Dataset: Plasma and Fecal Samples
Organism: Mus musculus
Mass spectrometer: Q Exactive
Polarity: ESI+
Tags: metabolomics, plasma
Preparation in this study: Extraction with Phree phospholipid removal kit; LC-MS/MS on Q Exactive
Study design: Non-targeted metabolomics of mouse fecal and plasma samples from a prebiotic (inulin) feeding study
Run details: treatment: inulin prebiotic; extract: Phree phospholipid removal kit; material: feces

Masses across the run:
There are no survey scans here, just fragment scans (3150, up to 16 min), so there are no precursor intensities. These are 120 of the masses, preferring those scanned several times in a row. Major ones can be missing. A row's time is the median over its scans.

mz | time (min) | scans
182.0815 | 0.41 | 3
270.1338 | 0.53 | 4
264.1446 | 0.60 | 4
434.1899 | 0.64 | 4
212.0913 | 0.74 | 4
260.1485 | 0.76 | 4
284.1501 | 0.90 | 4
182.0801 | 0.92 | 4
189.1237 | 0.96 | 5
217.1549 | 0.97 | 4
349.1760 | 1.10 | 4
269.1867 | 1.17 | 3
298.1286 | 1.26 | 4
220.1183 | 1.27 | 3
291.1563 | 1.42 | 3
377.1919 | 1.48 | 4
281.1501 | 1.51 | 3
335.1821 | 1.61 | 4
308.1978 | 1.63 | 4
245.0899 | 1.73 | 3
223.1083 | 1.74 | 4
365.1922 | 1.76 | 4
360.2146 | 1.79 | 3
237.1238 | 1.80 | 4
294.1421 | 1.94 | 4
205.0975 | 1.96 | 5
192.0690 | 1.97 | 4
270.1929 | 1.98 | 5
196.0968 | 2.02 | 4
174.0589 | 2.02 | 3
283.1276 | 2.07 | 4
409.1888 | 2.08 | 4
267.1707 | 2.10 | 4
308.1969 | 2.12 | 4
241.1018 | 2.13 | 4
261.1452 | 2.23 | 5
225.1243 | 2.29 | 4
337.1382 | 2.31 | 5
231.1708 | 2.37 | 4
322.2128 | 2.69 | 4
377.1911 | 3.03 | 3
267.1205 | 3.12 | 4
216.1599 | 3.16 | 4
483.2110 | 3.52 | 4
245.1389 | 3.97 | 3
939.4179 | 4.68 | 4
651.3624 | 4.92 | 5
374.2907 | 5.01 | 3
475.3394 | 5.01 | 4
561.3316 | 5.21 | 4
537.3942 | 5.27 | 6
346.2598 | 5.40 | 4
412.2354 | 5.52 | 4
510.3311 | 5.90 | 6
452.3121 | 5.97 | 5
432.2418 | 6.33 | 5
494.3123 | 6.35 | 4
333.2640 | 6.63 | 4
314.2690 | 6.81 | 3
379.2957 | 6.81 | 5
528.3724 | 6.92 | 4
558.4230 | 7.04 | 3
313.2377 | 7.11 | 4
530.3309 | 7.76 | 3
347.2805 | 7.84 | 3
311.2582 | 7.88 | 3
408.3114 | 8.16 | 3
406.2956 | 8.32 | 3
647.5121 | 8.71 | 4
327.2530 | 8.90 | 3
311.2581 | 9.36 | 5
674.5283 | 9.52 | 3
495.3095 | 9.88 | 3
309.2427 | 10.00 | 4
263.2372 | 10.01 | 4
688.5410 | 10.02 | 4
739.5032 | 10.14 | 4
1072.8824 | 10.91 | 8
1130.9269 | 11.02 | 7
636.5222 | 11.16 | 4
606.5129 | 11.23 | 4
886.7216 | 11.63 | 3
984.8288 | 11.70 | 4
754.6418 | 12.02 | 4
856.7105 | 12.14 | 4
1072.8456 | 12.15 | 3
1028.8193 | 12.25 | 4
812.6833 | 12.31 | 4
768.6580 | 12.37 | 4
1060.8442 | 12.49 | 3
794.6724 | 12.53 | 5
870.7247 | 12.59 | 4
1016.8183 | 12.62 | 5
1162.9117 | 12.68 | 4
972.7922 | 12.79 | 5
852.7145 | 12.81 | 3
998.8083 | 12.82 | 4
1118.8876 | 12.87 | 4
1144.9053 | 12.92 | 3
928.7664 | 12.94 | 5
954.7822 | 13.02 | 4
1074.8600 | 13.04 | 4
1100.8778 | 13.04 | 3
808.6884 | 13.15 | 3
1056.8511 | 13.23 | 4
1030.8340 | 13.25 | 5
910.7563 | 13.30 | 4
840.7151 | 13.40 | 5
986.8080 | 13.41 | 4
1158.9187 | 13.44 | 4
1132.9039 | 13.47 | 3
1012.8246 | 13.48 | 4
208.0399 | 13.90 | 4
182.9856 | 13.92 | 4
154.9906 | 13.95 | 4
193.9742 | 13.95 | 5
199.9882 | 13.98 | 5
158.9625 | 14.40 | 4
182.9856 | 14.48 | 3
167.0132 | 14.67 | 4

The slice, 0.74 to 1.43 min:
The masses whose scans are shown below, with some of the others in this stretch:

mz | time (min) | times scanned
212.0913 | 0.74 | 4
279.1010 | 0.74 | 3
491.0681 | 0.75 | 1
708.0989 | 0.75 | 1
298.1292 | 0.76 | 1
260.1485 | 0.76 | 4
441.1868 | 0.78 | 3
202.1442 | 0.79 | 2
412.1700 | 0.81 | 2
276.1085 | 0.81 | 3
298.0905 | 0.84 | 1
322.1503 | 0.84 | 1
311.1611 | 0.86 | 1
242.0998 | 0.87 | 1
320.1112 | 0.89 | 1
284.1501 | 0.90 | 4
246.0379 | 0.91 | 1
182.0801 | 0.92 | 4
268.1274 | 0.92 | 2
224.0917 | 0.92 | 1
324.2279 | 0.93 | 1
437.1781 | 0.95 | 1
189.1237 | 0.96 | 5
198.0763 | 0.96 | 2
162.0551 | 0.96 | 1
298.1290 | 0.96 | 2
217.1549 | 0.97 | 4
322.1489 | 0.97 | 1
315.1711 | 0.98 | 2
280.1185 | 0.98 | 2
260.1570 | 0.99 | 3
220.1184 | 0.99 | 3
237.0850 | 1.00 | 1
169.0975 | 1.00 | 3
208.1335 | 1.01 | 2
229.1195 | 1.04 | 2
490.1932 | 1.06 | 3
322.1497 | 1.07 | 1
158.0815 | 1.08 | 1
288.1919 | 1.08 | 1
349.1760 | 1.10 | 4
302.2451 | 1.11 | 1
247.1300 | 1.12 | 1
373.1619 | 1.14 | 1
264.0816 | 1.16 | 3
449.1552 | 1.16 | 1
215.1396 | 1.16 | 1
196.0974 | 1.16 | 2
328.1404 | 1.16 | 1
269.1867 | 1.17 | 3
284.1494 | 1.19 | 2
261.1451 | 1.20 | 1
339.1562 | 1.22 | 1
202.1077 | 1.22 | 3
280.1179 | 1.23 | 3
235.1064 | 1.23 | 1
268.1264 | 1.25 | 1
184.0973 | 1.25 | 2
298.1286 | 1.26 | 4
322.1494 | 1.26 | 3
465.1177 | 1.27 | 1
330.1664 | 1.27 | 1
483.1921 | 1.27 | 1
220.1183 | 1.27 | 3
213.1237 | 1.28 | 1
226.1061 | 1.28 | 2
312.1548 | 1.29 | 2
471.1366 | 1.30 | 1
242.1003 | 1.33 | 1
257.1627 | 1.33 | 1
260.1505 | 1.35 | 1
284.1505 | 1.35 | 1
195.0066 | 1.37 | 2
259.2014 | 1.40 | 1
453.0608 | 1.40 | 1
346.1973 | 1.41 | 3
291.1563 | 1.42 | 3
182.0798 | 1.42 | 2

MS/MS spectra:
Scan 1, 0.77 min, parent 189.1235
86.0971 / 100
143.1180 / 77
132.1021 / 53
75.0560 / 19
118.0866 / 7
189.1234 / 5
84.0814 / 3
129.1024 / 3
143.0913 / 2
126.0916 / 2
The ion is C8H17N2O3+. (p = 1.00). Class: Carboxylic acids and derivatives.
Assigned peaks: 189.1234 = precursor; 143.1180 = C7H15N2O+ loss of CH2O2; 132.1021 = C6H14NO2+ loss of C2H3NO; 118.0866 = C5H12NO2+ loss of C3H5NO; 86.0971 = C5H12N+; 75.0560 = C2H7N2O+

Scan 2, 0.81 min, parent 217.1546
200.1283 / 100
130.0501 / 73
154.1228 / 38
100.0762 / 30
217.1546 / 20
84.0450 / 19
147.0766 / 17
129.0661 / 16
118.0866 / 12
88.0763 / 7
Likely formula C10H20N2O3 ([M+H]+, ion C10H21N2O3+). (p = 0.95). Class: Carboxylic acids and derivatives.
Assigned peaks: 217.1546 = precursor; 200.1283 = C10H18NO3+ loss of NH3; 154.1228 = C9H16NO+ loss of CH5NO2; 147.0766 = C5H11N2O3+ loss of C5H10; 130.0501 = C5H8NO3+ loss of C5H13N; 129.0661 = C5H9N2O2+ loss of C5H12O; 118.0866 = C5H12NO2+ loss of C5H9NO; 100.0762 = C5H10NO+; 88.0763 = C4H10NO+; 84.0450 = C4H6NO+

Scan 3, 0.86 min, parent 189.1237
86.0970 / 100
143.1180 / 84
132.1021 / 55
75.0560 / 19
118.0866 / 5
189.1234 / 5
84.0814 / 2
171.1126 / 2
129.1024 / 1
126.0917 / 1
The ion is C8H17N2O3+. (p = 1.00).
Assigned peaks: 189.1234 = precursor; 143.1180 = C7H15N2O+ loss of CH2O2; 132.1021 = C6H14NO2+ loss of C2H3NO; 118.0866 = C5H12NO2+ loss of C3H5NO; 86.0970 = C5H12N+; 75.0560 = C2H7N2O+

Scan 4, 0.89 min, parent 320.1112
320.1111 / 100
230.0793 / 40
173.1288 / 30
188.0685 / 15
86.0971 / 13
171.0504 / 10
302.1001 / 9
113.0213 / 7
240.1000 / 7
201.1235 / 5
Tentatively O=C(O)C(Cc1ccccc1)NCC(=O)C(O)C(O)CO (C14H19NO6, [M+Na]+). (p = 0.68).
Ranked candidates for C14H19NO6 [M+Na]+: 0.68 O=C(O)C(Cc1ccccc1)NCC(=O)C(O)C(O)CO; 0.03 O=C(O)C(Cc1ccccc1)NC1OC(CO)C(O)C1O; 0.03 O=C(O)C(Cc1ccccc1)NCC1(O)OCC(O)C1O; 0.26 not listed
Assigned peaks: 320.1111 = precursor; 302.1001 = C14H17NNaO5+ loss of H2O; 240.1000 = C13H15NNaO2+ loss of CH4O4; 230.0793 = C11H13NNaO3+ loss of C3H6O3; 188.0685 = C9H11NNaO2+; 113.0213 = C3H6NaO3+; 86.0971 = C5H12N+

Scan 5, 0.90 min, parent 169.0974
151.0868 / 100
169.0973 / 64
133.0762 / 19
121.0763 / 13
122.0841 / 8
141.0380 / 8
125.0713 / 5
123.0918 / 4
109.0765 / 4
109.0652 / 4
Likely formula C8H12N2O2 ([M+H]+, ion C8H13N2O2+). (p = 0.94). Class: Diazines.
Ranked candidates for C8H12N2O2 [M+H]+: 0.24 2-[5-(2-hydroxyethyl)pyrazin-2-yl]ethanol, OCCc1cnc(CCO)cn1; 0.15 2-[6-(2-hydroxyethyl)pyrazin-2-yl]ethanol, OCCc1cncc(CCO)n1; 0.04 2-[3-(2-hydroxyethyl)pyrazin-2-yl]ethanol, OCCc1nccnc1CCO; 0.57 not listed
Assigned peaks: 169.0973 = precursor; 151.0868 = C8H11N2O+ loss of H2O; 133.0762 = C8H9N2+ loss of 2 H2O; 125.0713 = C6H9N2O+ loss of C2H4O; 123.0918 = C7H11N2+ loss of CH2O2; 121.0763 = C7H9N2+ loss of CH4O2; 109.0765 = C6H9N2+ loss of C2H4O2

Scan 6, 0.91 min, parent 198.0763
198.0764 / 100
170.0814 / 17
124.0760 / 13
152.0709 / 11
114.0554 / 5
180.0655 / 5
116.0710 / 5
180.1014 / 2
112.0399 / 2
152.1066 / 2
The ion is C9H12NO4+. (p = 1.00).
Ranked candidates for C9H13NO5 [M+H-H2O]+: 0.19 Succinyl-L-proline, O=C(O)CCC(=O)N1CCCC1C(=O)O; 0.81 not listed
Assigned peaks: 198.0764 = precursor; 180.0655 = C9H10NO3+ loss of H2O; 170.0814 = C8H12NO3+ loss of CO; 152.0709 = C8H10NO2+ loss of CH2O2; 124.0760 = C7H10NO+ loss of C2H2O3; 116.0710 = C5H10NO2+ loss of C4H2O2; 114.0554 = C5H8NO2+ loss of C4H4O2; 112.0399 = C5H6NO2+ loss of C4H6O2

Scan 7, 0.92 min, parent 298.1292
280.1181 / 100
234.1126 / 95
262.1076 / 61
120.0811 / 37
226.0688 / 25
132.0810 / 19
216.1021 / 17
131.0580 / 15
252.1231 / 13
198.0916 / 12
Comes out with scan 4, and together they fit one molecule, C14H19NO6, as [M+Na]+ there and [M+H]+ here. The ion is then C14H20NO6+.
Assigned peaks: 280.1181 = C14H18NO5+ loss of H2O; 262.1076 = C14H16NO4+ loss of 2 H2O; 252.1231 = C13H18NO4+ loss of CH2O2; 234.1126 = C13H16NO3+ loss of CH2O2 + H2O; 216.1021 = C13H14NO2+; 198.0916 = C13H12NO+; 132.0810 = C9H10N+; 120.0811 = C8H10N+

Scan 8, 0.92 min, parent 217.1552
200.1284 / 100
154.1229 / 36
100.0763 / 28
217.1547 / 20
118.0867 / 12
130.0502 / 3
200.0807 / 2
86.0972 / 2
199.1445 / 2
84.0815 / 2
Likely formula C10H20N2O3 ([M+H]+, ion C10H21N2O3+). (p = 0.99).
Ranked candidates for C10H20N2O3 [M+H]+: 0.15 2-(5-aminopentanoylamino)-3-methylbutanoic acid, CC(C)C(NC(=O)CCCCN)C(=O)O; 0.85 not listed
Assigned peaks: 217.1547 = precursor; 200.1284 = C10H18NO3+ loss of NH3; 154.1229 = C9H16NO+ loss of CH5NO2; 118.0867 = C5H12NO2+ loss of C5H9NO; 100.0763 = C5H10NO+

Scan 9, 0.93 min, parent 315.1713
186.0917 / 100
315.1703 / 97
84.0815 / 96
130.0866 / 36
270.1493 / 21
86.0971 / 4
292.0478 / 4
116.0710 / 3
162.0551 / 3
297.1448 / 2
The ion is C18H23N2O3+. (p = 0.98).
Assigned peaks: 315.1703 = precursor; 270.1493 = C17H20NO2+ loss of CH3NO; 186.0917 = C12H12NO+; 130.0866 = C6H12NO2+; 86.0971 = C5H12N+; 84.0815 = C5H10N+

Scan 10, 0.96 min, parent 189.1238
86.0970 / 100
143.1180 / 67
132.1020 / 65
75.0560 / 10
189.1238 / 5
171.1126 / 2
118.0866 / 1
Likely formula C8H16N2O3 ([M+H]+, ion C8H17N2O3+). (p = 0.98).
Ranked candidates for C8H16N2O3 [M+H]+: 0.16 Gly-Ile, CCC(C)C(NC(=O)CN)C(=O)O; 0.12 Gly-Leu, CC(C)CC(NC(=O)CN)C(=O)O; 0.72 not listed
Assigned peaks: 189.1238 = precursor; 143.1180 = C7H15N2O+ loss of CH2O2; 132.1020 = C6H14NO2+ loss of C2H3NO; 86.0970 = C5H12N+; 75.0560 = C2H7N2O+

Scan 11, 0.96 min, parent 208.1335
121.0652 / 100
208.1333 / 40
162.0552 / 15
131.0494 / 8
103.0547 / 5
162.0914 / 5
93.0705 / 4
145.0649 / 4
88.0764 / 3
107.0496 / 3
The ion is C12H18NO2+. (p = 1.00).
Assigned peaks: 208.1333 = precursor; 162.0914 = C10H12NO+ loss of C2H6O; 131.0494 = C9H7O+; 121.0652 = C8H9O+ loss of C4H9NO; 103.0547 = C8H7+

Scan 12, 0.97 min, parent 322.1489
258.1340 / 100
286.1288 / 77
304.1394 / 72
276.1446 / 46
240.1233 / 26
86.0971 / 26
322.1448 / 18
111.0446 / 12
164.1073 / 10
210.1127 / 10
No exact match. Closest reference: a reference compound, CC(C)(C)C(N)C(=O)OCC(=O)C(O)C(O)C(O)CO ([M+H]+ 294.1547), shifted by +27.9949 (+CO). Formula C13H23NO8, [M+H]+. The scaffold is a hypothesis.
Assigned peaks: 304.1394 = C13H22NO7+ loss of H2O; 286.1288 = C13H20NO6+ loss of 2 H2O; 276.1446 = C12H22NO6+ loss of CH2O2; 258.1340 = C12H20NO5+ loss of CH2O2 + H2O; 240.1233 = C12H18NO4+; 210.1127 = C11H16NO3+; 164.1073 = C10H14NO+; 86.0971 = C5H12N+

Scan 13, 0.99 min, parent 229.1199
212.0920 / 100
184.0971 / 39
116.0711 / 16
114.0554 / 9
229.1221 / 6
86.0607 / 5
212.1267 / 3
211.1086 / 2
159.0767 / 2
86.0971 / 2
Likely formula C10H16N2O4 ([M+H]+, ion C10H17N2O4+). (p = 0.96). Class: Carboxylic acids and derivatives.
Ranked candidates for C10H16N2O4 [M+H]+: 0.21 NC(=O)CCCC(=O)N1CCCC1C(=O)O (in silico); 0.79 not listed
Assigned peaks: 212.0920 = C10H14NO4+ loss of NH3; 184.0971 = C9H14NO3+ loss of CH3NO; 116.0711 = C5H10NO2+; 114.0554 = C5H8NO2+; 86.0607 = C4H8NO+

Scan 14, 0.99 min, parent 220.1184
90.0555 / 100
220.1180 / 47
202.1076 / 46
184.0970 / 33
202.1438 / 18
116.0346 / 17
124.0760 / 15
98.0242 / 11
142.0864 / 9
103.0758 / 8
Neutral formula C9H17NO5 ([M+H]+); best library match pantothenic acid, SMILES CC(C)(CO)C(O)C(=O)NCCC(=O)O.
Assigned peaks: 220.1180 = precursor; 202.1076 = C9H16NO4+ loss of H2O; 184.0970 = C9H14NO3+ loss of 2 H2O; 142.0864 = C7H12NO2+ loss of C2H6O3; 124.0760 = C7H10NO+; 116.0346 = C4H6NO3+; 103.0758 = C5H11O2+; 98.0242 = C4H4NO2+; 90.0555 = C3H8NO2+

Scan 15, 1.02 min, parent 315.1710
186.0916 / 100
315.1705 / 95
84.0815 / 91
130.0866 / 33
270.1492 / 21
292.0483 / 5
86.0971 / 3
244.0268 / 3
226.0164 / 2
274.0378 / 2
The ion is C18H23N2O3+. (p = 0.98).
Assigned peaks: 315.1705 = precursor; 270.1492 = C17H20NO2+ loss of CH3NO; 186.0916 = C12H12NO+; 130.0866 = C6H12NO2+; 84.0815 = C5H10N+

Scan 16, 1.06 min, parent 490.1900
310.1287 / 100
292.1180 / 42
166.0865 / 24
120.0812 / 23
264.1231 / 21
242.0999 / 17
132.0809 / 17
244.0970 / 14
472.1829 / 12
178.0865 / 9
Likely formula C21H31NO12 ([M+H]+, ion C21H32NO12+). (p = 0.95).
Ranked candidates for C21H31NO12 [M+H]+: 0.24 O=C(O)C(Cc1ccccc1)NCC1(O)OCC(O)C(OC2OC(CO)C(O)C(O)C2O)C1O; 0.06 O=C(O)C(Cc1ccccc1)NCC1(O)OC(CO)C(OC2OC(CO)C(O)C(O)C2O)C1O (in silico); 0.70 not listed
Assigned peaks: 472.1829 = C21H30NO11+ loss of H2O; 310.1287 = C15H20NO6+; 292.1180 = C15H18NO5+; 264.1231 = C14H18NO4+; 244.0970 = C14H14NO3+; 178.0865 = C10H12NO2+; 166.0865 = C9H12NO2+; 132.0809 = C9H10N+; 120.0812 = C8H10N+

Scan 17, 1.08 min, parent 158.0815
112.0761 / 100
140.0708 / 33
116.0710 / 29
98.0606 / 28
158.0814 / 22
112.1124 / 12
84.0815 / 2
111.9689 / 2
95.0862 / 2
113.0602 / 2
Likely formula C7H11NO3 ([M+H]+, ion C7H12NO3+). (p = 0.95).
Ranked candidates for C7H11NO3 [M+H]+: 0.35 N-acetylproline, CC(=O)N1CCCC1C(=O)O; 0.65 not listed
Assigned peaks: 158.0814 = precursor; 140.0708 = C7H10NO2+ loss of H2O; 116.0710 = C5H10NO2+ loss of C2H2O; 112.0761 = C6H10NO+ loss of CH2O2; 98.0606 = C5H8NO+ loss of C2H4O2

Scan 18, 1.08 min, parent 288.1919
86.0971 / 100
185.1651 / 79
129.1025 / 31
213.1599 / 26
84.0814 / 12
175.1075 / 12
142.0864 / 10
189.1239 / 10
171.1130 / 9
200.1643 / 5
Likely formula C13H25N3O4 ([M+H]+, ion C13H26N3O4+). (p = 0.97).
Assigned peaks: 213.1599 = C11H21N2O2+ loss of C2H5NO2; 200.1643 = C11H22NO2+ loss of C2H4N2O2; 189.1239 = C8H17N2O3+ loss of C5H9NO; 185.1651 = C10H21N2O+; 175.1075 = C7H15N2O3+; 171.1130 = C8H15N2O2+; 142.0864 = C7H12NO2+; 129.1025 = C6H13N2O+; 86.0971 = C5H12N+; 84.0814 = C5H10N+

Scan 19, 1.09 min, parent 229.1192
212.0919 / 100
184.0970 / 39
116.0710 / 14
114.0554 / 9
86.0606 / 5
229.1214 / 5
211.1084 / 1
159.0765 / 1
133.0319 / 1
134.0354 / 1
The ion is C10H17N2O4+. (p = 1.00).
Assigned peaks: 229.1214 = precursor; 212.0919 = C10H14NO4+ loss of NH3; 184.0970 = C9H14NO3+ loss of CH3NO; 116.0710 = C5H10NO2+; 114.0554 = C5H8NO2+; 86.0606 = C4H8NO+

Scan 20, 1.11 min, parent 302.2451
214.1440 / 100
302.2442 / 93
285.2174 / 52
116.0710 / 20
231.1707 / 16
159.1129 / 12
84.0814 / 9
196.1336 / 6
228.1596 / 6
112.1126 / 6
Likely formula C15H31N3O3 ([M+H]+, ion C15H32N3O3+). (p = 0.97).
Ranked candidates for C15H31N3O3 [M+H]+: 0.07 NCCCCNCCCNC(=O)CCCCCCC(=O)O (in silico); 0.05 NCCCNCCCCNC(=O)CCCCCCC(=O)O (in silico); 0.88 not listed
Assigned peaks: 302.2442 = precursor; 285.2174 = C15H29N2O3+ loss of NH3; 231.1707 = C11H23N2O3+ loss of C4H9N; 228.1596 = C12H22NO3+ loss of C3H10N2; 214.1440 = C11H20NO3+ loss of C4H12N2; 159.1129 = C7H15N2O2+; 116.0710 = C5H10NO2+; 112.1126 = C7H14N+; 84.0814 = C5H10N+

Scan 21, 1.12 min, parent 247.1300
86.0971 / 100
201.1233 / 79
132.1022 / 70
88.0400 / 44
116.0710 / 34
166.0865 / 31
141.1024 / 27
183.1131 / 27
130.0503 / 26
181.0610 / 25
C10H18N2O5, [M+H]+: aspartylleucine or an isomer (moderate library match). O=C(O)CC(N)C(=O)NC(CC(C)C)C(=O)O.
Assigned peaks: 201.1233 = C9H17N2O3+ loss of CH2O2; 183.1131 = C9H15N2O2+ loss of CH2O2 + H2O; 166.0865 = C9H12NO2+; 141.1024 = C7H13N2O+; 132.1022 = C6H14NO2+; 116.0710 = C5H10NO2+; 88.0400 = C3H6NO2+; 86.0971 = C5H12N+

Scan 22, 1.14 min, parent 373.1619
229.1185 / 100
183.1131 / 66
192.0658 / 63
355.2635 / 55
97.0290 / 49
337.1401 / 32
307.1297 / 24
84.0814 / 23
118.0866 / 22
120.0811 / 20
Tentative composition C16H25N2O8+. (p = 0.80).
Assigned peaks: 337.1401 = C16H21N2O6+ loss of 2 H2O; 307.1297 = C15H19N2O5+; 229.1185 = C10H17N2O4+; 192.0658 = C10H10NO3+; 183.1131 = C9H15N2O2+; 120.0811 = C8H10N+; 118.0866 = C5H12NO2+; 97.0290 = C5H5O2+; 84.0814 = C5H10N+

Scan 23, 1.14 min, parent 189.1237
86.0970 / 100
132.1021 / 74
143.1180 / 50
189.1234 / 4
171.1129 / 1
Likely formula C8H16N2O3 ([M+H]+, ion C8H17N2O3+). (p = 0.98).
Ranked candidates for C8H16N2O3 [M+H]+: 0.16 Gly-Ile, CCC(C)C(NC(=O)CN)C(=O)O; 0.12 Gly-Leu, CC(C)CC(NC(=O)CN)C(=O)O; 0.72 not listed
Assigned peaks: 189.1234 = precursor; 143.1180 = C7H15N2O+ loss of CH2O2; 132.1021 = C6H14NO2+ loss of C2H3NO; 86.0970 = C5H12N+

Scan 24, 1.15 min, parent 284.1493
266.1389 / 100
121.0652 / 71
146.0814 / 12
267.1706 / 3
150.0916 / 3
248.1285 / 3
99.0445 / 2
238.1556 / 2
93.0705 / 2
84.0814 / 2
Likely formula C14H21NO5 ([M+H]+, ion C14H22NO5+). (p = 0.89).
Assigned peaks: 266.1389 = C14H20NO4+ loss of H2O; 146.0814 = C6H12NO3+; 121.0652 = C8H9O+

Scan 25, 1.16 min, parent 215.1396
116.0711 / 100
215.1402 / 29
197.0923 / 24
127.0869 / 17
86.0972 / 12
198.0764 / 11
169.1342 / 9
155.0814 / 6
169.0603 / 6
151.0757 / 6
The ion is C10H19N2O3+. (p = 1.00).
Assigned peaks: 215.1402 = precursor; 169.1342 = C9H17N2O+ loss of CH2O2; 155.0814 = C7H11N2O2+ loss of C3H8O; 151.0757 = C9H11O2+; 127.0869 = C6H11N2O+ loss of C4H8O2; 116.0711 = C5H10NO2+ loss of C5H9NO; 86.0972 = C5H12N+

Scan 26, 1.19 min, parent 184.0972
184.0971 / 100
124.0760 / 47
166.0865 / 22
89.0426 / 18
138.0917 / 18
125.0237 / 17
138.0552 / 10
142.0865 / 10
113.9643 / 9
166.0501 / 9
The ion is C9H14NO3+. (p = 1.00).
Assigned peaks: 184.0971 = precursor; 166.0865 = C9H12NO2+ loss of H2O; 142.0865 = C7H12NO2+ loss of C2H2O; 138.0917 = C8H12NO+ loss of CH2O2; 138.0552 = C7H8NO2+ loss of C2H6O; 125.0237 = C6H5O3+ loss of C3H9N; 124.0760 = C7H10NO+ loss of C2H4O2

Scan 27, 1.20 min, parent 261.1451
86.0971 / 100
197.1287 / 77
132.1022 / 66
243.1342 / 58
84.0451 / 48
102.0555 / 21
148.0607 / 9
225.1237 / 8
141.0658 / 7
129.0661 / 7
Likely formula C11H20N2O5 ([M+H]+, ion C11H21N2O5+). (p = 0.97).
Ranked candidates for C11H20N2O5 [M+H]+: 0.50 Glu-Leu, CC(C)CC(NC(=O)C(N)CCC(=O)O)C(=O)O; 0.04 glutamylisoleucine, CCC(C)C(NC(=O)C(N)CCC(=O)O)C(=O)O; 0.46 not listed
Assigned peaks: 243.1342 = C11H19N2O4+ loss of H2O; 225.1237 = C11H17N2O3+ loss of 2 H2O; 197.1287 = C10H17N2O2+ loss of CH2O2 + H2O; 148.0607 = C5H10NO4+; 141.0658 = C6H9N2O2+; 132.1022 = C6H14NO2+; 129.0661 = C5H9N2O2+; 102.0555 = C4H8NO2+; 86.0971 = C5H12N+; 84.0451 = C4H6NO+

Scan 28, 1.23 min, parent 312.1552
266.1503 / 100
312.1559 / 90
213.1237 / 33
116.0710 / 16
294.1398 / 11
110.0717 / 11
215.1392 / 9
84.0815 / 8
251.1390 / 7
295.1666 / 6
Level 4: C14H21N3O5 | [M+H]+.
Assigned peaks: 312.1559 = precursor; 266.1503 = C13H20N3O3+ loss of CH2O2; 251.1390 = C13H19N2O3+ loss of CH3NO2; 215.1392 = C10H19N2O3+ loss of C4H3NO2; 213.1237 = C10H17N2O3+ loss of C4H5NO2; 116.0710 = C5H10NO2+; 110.0717 = C5H8N3+; 84.0815 = C5H10N+

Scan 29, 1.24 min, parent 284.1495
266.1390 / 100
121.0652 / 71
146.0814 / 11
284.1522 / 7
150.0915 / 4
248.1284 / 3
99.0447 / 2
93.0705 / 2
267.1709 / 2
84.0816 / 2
Likely formula C14H21NO5 ([M+H]+, ion C14H22NO5+). (p = 0.90).
Assigned peaks: 284.1522 = precursor; 266.1390 = C14H20NO4+ loss of H2O; 150.0915 = C9H12NO+; 146.0814 = C6H12NO3+; 121.0652 = C8H9O+

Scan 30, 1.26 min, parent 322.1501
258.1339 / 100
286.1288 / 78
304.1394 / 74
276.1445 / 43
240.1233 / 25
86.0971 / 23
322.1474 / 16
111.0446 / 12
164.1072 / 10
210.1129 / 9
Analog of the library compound (CC(C)(C)C(N)C(=O)OCC(=O)C(O)C(O)C(O)CO); mass difference +27.9949, +CO. Ion C13H24NO8+, neutral C13H23NO8. The formula is firmer than the structure.
Assigned peaks: 322.1474 = precursor; 304.1394 = C13H22NO7+ loss of H2O; 286.1288 = C13H20NO6+ loss of 2 H2O; 276.1445 = C12H22NO6+ loss of CH2O2; 258.1339 = C12H20NO5+ loss of CH2O2 + H2O; 240.1233 = C12H18NO4+; 210.1129 = C11H16NO3+; 164.1072 = C10H14NO+; 86.0971 = C5H12N+

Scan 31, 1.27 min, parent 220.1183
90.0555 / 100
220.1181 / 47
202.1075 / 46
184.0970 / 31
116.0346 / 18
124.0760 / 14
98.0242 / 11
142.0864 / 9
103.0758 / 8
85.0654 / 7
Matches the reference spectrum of pantothenic acid. Formula C9H17NO5, ion [M+H]+, structure OC(=O)CCNC(=O)C(O)C(C)(C)CO.
Assigned peaks: 220.1181 = precursor; 202.1075 = C9H16NO4+ loss of H2O; 184.0970 = C9H14NO3+ loss of 2 H2O; 142.0864 = C7H12NO2+ loss of C2H6O3; 124.0760 = C7H10NO+; 116.0346 = C4H6NO3+; 103.0758 = C5H11O2+; 98.0242 = C4H4NO2+; 90.0555 = C3H8NO2+; 85.0654 = C5H9O+

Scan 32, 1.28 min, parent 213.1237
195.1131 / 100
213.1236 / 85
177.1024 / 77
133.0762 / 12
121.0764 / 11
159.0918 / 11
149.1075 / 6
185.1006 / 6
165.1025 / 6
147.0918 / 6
The ion is C10H17N2O3+. (p = 1.00).
Assigned peaks: 213.1236 = precursor; 195.1131 = C10H15N2O2+ loss of H2O; 177.1024 = C10H13N2O+ loss of 2 H2O; 165.1025 = C9H13N2O+ loss of CH4O2; 159.0918 = C10H11N2+ loss of 3 H2O; 149.1075 = C9H13N2+ loss of CH2O2 + H2O; 147.0918 = C9H11N2+; 133.0762 = C8H9N2+; 121.0764 = C7H9N2+ loss of C3H8O3

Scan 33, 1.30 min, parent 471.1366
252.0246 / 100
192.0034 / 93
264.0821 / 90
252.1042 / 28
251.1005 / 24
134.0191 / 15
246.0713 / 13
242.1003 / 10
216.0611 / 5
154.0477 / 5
Formula candidates: C18H23N4O11+, score 0.26.

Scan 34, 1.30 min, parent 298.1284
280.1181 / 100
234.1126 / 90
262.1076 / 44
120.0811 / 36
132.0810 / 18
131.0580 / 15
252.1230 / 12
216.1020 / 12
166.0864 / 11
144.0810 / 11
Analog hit: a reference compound | O=CC(NC(Cc1ccccc1)C(=O)O)C(O)C(O)C(O)CO | [M+H]+ | delta -30.0106 | -CH2O. Likely C14H19NO6, observed as [M+H]+. The link is tentative.
Assigned peaks: 280.1181 = C14H18NO5+ loss of H2O; 262.1076 = C14H16NO4+ loss of 2 H2O; 252.1230 = C13H18NO4+ loss of CH2O2; 234.1126 = C13H16NO3+ loss of CH2O2 + H2O; 216.1020 = C13H14NO2+; 166.0864 = C9H12NO2+; 144.0810 = C10H10N+; 132.0810 = C9H10N+; 120.0811 = C8H10N+

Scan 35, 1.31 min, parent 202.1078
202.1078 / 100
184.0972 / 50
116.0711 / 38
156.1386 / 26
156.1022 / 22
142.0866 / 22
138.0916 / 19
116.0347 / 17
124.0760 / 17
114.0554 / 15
Elutes with scan 31, and together they fit one molecule, C9H17NO5, as [M+H]+ there and [M+H-H2O]+ here. So this ion is probably C9H16NO4+.
Assigned peaks: 202.1078 = precursor; 184.0972 = C9H14NO3+ loss of H2O; 156.1022 = C8H14NO2+ loss of CH2O2; 142.0866 = C7H12NO2+ loss of C2H4O2; 138.0916 = C8H12NO+ loss of CH2O2 + H2O; 124.0760 = C7H10NO+ loss of C2H6O3; 116.0711 = C5H10NO2+ loss of C4H6O2; 116.0347 = C4H6NO3+ loss of C5H10O; 114.0554 = C5H8NO2+ loss of C4H8O2

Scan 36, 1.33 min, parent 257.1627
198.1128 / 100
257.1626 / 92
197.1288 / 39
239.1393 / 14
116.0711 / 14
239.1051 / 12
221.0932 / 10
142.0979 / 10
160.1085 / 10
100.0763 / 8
By mass alone: 116.0711 C5H10NO2+, 100.0763 C5H10NO+.

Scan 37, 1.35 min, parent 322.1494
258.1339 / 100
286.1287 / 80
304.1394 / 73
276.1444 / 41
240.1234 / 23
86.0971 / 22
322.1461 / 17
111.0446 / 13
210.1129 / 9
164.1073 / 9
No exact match. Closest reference: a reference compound, CC(C)(C)C(N)C(=O)OCC(=O)C(O)C(O)C(O)CO ([M+H]+ 294.1547), shifted by +27.9949 (+CO). That gives C13H23NO8 ([M+H]+). Treat the relationship as a lead only.
Assigned peaks: 304.1394 = C13H22NO7+ loss of H2O; 286.1287 = C13H20NO6+ loss of 2 H2O; 276.1444 = C12H22NO6+ loss of CH2O2; 258.1339 = C12H20NO5+ loss of CH2O2 + H2O; 240.1234 = C12H18NO4+; 210.1129 = C11H16NO3+; 164.1073 = C10H14NO+; 86.0971 = C5H12N+

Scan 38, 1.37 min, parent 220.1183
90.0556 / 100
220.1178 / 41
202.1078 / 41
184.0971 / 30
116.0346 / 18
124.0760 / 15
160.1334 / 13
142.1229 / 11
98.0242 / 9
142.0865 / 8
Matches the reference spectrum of pantothenic acid. Formula C9H17NO5, ion [M+H]+, structure CC(C)(CO)C(O)C(=O)NCCC(=O)O.
Assigned peaks: 220.1178 = precursor; 202.1078 = C9H16NO4+ loss of H2O; 184.0971 = C9H14NO3+ loss of 2 H2O; 142.0865 = C7H12NO2+ loss of C2H6O3; 124.0760 = C7H10NO+; 116.0346 = C4H6NO3+; 98.0242 = C4H4NO2+; 90.0556 = C3H8NO2+

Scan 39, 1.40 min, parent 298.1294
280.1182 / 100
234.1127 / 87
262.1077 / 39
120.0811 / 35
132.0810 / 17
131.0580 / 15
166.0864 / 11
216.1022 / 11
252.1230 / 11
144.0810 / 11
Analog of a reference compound (O=CC(NC(Cc1ccccc1)C(=O)O)C(O)C(O)C(O)CO); mass difference -30.0106, -CH2O. That gives C14H19NO6 ([M+H]+). The formula is firmer than the structure.
Assigned peaks: 280.1182 = C14H18NO5+ loss of H2O; 262.1077 = C14H16NO4+ loss of 2 H2O; 252.1230 = C13H18NO4+ loss of CH2O2; 234.1127 = C13H16NO3+ loss of CH2O2 + H2O; 216.1022 = C13H14NO2+; 166.0864 = C9H12NO2+; 144.0810 = C10H10N+; 132.0810 = C9H10N+; 120.0811 = C8H10N+

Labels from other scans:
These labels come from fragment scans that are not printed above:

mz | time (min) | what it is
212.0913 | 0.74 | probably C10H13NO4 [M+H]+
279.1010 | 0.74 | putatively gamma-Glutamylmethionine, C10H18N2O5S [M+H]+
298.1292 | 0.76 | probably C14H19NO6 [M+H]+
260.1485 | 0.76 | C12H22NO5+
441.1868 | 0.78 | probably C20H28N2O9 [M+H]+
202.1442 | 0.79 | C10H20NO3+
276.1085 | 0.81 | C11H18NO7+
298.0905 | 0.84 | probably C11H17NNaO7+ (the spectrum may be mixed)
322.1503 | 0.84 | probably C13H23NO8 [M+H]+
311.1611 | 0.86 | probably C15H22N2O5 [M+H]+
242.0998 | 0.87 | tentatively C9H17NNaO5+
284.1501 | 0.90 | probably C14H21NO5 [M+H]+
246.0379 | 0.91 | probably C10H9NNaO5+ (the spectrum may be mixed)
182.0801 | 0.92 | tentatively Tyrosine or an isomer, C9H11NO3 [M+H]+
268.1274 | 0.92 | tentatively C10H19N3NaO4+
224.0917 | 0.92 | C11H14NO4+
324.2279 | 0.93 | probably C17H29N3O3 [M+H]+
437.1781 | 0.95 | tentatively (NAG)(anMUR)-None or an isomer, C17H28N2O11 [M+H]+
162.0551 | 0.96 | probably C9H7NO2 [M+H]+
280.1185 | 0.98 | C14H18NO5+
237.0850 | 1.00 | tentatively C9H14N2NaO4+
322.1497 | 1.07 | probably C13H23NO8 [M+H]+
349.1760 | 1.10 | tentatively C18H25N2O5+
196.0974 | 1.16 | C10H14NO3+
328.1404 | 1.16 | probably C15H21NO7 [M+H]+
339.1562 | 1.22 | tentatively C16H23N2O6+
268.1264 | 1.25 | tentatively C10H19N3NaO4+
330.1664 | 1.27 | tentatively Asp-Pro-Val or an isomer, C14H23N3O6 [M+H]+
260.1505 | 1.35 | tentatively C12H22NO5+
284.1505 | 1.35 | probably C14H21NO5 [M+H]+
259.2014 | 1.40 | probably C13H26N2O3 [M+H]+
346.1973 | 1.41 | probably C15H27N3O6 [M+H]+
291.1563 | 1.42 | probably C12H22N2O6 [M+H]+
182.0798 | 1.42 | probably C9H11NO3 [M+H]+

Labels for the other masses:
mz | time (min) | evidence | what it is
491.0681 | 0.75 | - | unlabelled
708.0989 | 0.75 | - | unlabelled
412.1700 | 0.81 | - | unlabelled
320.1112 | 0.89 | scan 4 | tentatively O=C(O)C(Cc1ccccc1)NCC(=O)C(O)C(O)CO, C14H19NO6 [M+Na]+
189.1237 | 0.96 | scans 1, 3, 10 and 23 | probably C8H16N2O3 [M+H]+
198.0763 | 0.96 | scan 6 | C9H12NO4+
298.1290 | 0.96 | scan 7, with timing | probably [M+H]+ of the molecule that gives 320.1112 (tentatively O=C(O)C(Cc1ccccc1)NCC(=O)C(O)C(O)CO)
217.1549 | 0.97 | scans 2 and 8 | probably C10H20N2O3 [M+H]+
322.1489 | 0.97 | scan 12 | probably C13H23NO8 [M+H]+
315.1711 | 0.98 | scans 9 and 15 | C18H23N2O3+
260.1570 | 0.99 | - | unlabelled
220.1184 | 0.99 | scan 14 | putatively pantothenic acid, C9H17NO5 [M+H]+
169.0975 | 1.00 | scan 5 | probably C8H12N2O2 [M+H]+
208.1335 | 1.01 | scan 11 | C12H18NO2+
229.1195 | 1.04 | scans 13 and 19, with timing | probably [M+H-H2O]+ of the molecule that gives 247.1300 (tentatively aspartylleucine or an isomer)
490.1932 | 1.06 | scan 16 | probably C21H31NO12 [M+H]+
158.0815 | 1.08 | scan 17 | probably C7H11NO3 [M+H]+
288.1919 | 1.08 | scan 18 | probably C13H25N3O4 [M+H]+
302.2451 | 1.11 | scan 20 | probably C15H31N3O3 [M+H]+
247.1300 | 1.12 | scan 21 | tentatively aspartylleucine or an isomer, C10H18N2O5 [M+H]+
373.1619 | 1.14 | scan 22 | tentatively C16H25N2O8+
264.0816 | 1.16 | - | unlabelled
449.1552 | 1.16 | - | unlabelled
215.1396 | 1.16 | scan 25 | C10H19N2O3+
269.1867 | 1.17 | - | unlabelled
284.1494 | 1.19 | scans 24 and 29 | probably C14H21NO5 [M+H]+
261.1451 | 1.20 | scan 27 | probably C11H20N2O5 [M+H]+
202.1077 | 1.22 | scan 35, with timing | probably [M+H-H2O]+ of the molecule that gives 220.1183 (putatively pantothenic acid)
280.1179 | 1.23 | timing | probably [M+H-H2O]+ of the molecule that gives 298.1286 (C14H19NO6)
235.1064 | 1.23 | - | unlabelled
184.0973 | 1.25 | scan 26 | C9H14NO3+
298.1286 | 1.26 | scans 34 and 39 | probably C14H19NO6 [M+H]+
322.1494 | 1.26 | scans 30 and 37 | probably C13H23NO8 [M+H]+
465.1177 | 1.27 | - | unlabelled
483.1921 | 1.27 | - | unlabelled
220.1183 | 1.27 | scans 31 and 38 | putatively pantothenic acid, C9H17NO5 [M+H]+
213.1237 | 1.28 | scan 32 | C10H17N2O3+
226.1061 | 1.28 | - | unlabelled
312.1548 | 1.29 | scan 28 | probably C14H21N3O5 [M+H]+
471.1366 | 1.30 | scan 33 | unlabelled
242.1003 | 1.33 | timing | probably [M+Na]+ of the molecule that gives 220.1183 (putatively pantothenic acid)
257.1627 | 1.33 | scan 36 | unlabelled
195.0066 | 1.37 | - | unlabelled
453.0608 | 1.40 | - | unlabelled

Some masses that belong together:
- At 0.89 min, 2 masses probably come from one molecule, tentatively O=C(O)C(Cc1ccccc1)NCC(=O)C(O)C(O)CO (C14H19NO6): 320.1112 [M+Na]+ and 298.1290 [M+H]+.
- At 1.12 min, 2 masses probably come from one molecule, tentatively aspartylleucine or an isomer (C10H18N2O5): 247.1300 [M+H]+ and 229.1195 [M+H-H2O]+.
- At 1.26 min, 2 masses probably come from one molecule, C14H19NO6: 298.1286 [M+H]+ and 280.1179 [M+H-H2O]+.
- At 1.27 min, 3 masses probably come from one molecule, putatively pantothenic acid (C9H17NO5): 220.1183 [M+H]+, 242.1003 [M+Na]+ and 202.1077 [M+H-H2O]+.